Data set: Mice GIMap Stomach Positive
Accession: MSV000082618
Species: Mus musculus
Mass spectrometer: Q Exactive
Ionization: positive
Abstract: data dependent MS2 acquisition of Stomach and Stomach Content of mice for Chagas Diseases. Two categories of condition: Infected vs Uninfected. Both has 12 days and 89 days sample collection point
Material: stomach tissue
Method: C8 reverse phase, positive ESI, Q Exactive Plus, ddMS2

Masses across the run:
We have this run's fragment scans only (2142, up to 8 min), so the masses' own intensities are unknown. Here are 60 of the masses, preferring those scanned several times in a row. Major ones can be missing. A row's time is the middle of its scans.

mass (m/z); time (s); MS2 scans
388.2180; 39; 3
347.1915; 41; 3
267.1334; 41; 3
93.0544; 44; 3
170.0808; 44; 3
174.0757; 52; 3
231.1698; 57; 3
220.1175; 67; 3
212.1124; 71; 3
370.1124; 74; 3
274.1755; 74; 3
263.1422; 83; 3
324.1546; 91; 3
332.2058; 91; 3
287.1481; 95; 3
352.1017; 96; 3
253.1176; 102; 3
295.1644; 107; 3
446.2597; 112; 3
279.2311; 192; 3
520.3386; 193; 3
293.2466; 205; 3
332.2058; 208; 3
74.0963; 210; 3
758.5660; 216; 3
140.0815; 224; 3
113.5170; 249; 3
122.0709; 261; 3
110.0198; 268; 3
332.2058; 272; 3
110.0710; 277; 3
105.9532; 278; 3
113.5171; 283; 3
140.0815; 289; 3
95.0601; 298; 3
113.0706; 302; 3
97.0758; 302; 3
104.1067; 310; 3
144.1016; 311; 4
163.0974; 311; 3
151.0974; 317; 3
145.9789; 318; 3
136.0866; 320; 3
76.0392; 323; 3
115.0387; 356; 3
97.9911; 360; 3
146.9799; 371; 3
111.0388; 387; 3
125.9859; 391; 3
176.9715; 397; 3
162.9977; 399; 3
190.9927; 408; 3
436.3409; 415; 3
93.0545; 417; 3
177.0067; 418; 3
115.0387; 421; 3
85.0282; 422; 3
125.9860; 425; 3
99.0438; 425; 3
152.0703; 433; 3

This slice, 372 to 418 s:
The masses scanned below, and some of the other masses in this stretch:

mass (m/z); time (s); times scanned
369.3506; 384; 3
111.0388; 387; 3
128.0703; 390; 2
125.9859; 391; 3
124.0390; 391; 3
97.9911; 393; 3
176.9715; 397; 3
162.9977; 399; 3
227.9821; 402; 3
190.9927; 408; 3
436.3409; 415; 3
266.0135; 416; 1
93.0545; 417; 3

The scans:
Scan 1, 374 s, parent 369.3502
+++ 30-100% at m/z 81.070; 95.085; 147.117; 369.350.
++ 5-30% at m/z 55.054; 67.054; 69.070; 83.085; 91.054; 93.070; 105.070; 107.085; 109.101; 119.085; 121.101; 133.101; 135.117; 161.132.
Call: The ion is C27H45+.
Annotated peaks:
- 55.054 = C4H7+
- 67.054 = C5H7+
- 69.070 = C5H9+
- 81.070 = C6H9+
- 83.085 = C6H11+
- 91.054 = C7H7+
- 93.070 = C7H9+
- 95.085 = C7H11+
- 105.070 = C8H9+
- 107.085 = C8H11+
- 109.101 = C8H13+
- 119.085 = C9H11+
- 121.101 = C9H13+
- 133.101 = C10H13+
- 135.117 = C10H15+
- 147.117 = C11H15+
- 161.132 = C12H17+
- 369.350 = C27H45+ (precursor)

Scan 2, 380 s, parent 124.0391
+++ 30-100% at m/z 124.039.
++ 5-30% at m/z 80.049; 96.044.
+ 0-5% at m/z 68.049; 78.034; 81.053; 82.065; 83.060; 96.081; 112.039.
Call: The ion is C6H6NO2+. Class: Pyridines and derivatives.
Annotated peaks:
- 68.049 = C4H6N+ loss of C2O2
- 78.034 = C5H4N+ loss of CH2O2
- 80.049 = C5H6N+ loss of CO2
- 96.044 = C5H6NO+ loss of CO
- 124.039 = C6H6NO2+ (precursor)

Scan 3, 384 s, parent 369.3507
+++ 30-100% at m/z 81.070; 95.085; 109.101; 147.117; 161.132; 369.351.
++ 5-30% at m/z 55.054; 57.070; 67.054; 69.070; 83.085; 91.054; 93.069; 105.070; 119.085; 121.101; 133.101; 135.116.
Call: The ion is C27H45+.
Annotated peaks:
- 55.054 = C4H7+
- 57.070 = C4H9+
- 67.054 = C5H7+
- 69.070 = C5H9+
- 81.070 = C6H9+
- 83.085 = C6H11+
- 91.054 = C7H7+
- 93.069 = C7H9+
- 95.085 = C7H11+
- 105.070 = C8H9+
- 109.101 = C8H13+
- 119.085 = C9H11+
- 121.101 = C9H13+
- 133.101 = C10H13+
- 135.116 = C10H15+
- 147.117 = C11H15+
- 161.132 = C12H17+
- 369.351 = C27H45+ (precursor)

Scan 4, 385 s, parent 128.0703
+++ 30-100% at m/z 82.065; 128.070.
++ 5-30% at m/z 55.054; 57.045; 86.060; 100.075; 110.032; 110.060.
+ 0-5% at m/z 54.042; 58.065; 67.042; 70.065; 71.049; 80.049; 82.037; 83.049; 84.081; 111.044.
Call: The ion is C6H10NO2+.
Annotated peaks:
- 55.054 = C4H7+ loss of C2H3NO2
- 58.065 = C3H8N+ loss of C3H2O2
- 70.065 = C4H8N+ loss of C2H2O2
- 80.049 = C5H6N+ loss of CH4O2
- 82.065 = C5H8N+ loss of CH2O2
- 86.060 = C4H8NO+ loss of C2H2O
- 100.075 = C5H10NO+ loss of CO
- 110.060 = C6H8NO+ loss of H2O
- 111.044 = C6H7O2+ loss of NH3
- 128.070 = C6H10NO2+ (precursor)

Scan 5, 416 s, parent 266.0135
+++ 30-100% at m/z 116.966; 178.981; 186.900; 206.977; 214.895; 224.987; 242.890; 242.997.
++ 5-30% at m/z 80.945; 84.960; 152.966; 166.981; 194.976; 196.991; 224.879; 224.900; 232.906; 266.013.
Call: Reads as inorganic or metal-containing ion.

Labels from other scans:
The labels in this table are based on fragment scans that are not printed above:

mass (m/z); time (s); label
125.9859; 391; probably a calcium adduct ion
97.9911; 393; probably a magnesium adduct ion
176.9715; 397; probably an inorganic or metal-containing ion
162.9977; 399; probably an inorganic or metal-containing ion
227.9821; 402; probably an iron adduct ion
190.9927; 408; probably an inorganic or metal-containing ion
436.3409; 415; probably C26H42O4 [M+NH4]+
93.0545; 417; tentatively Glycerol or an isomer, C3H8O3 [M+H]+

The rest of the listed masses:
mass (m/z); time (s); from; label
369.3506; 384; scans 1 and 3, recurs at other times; C27H45+ (perhaps background, or a peak's tail)
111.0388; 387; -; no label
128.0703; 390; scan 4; C6H10NO2+
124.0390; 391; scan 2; C6H6NO2+
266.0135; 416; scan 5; probably an inorganic or metal-containing ion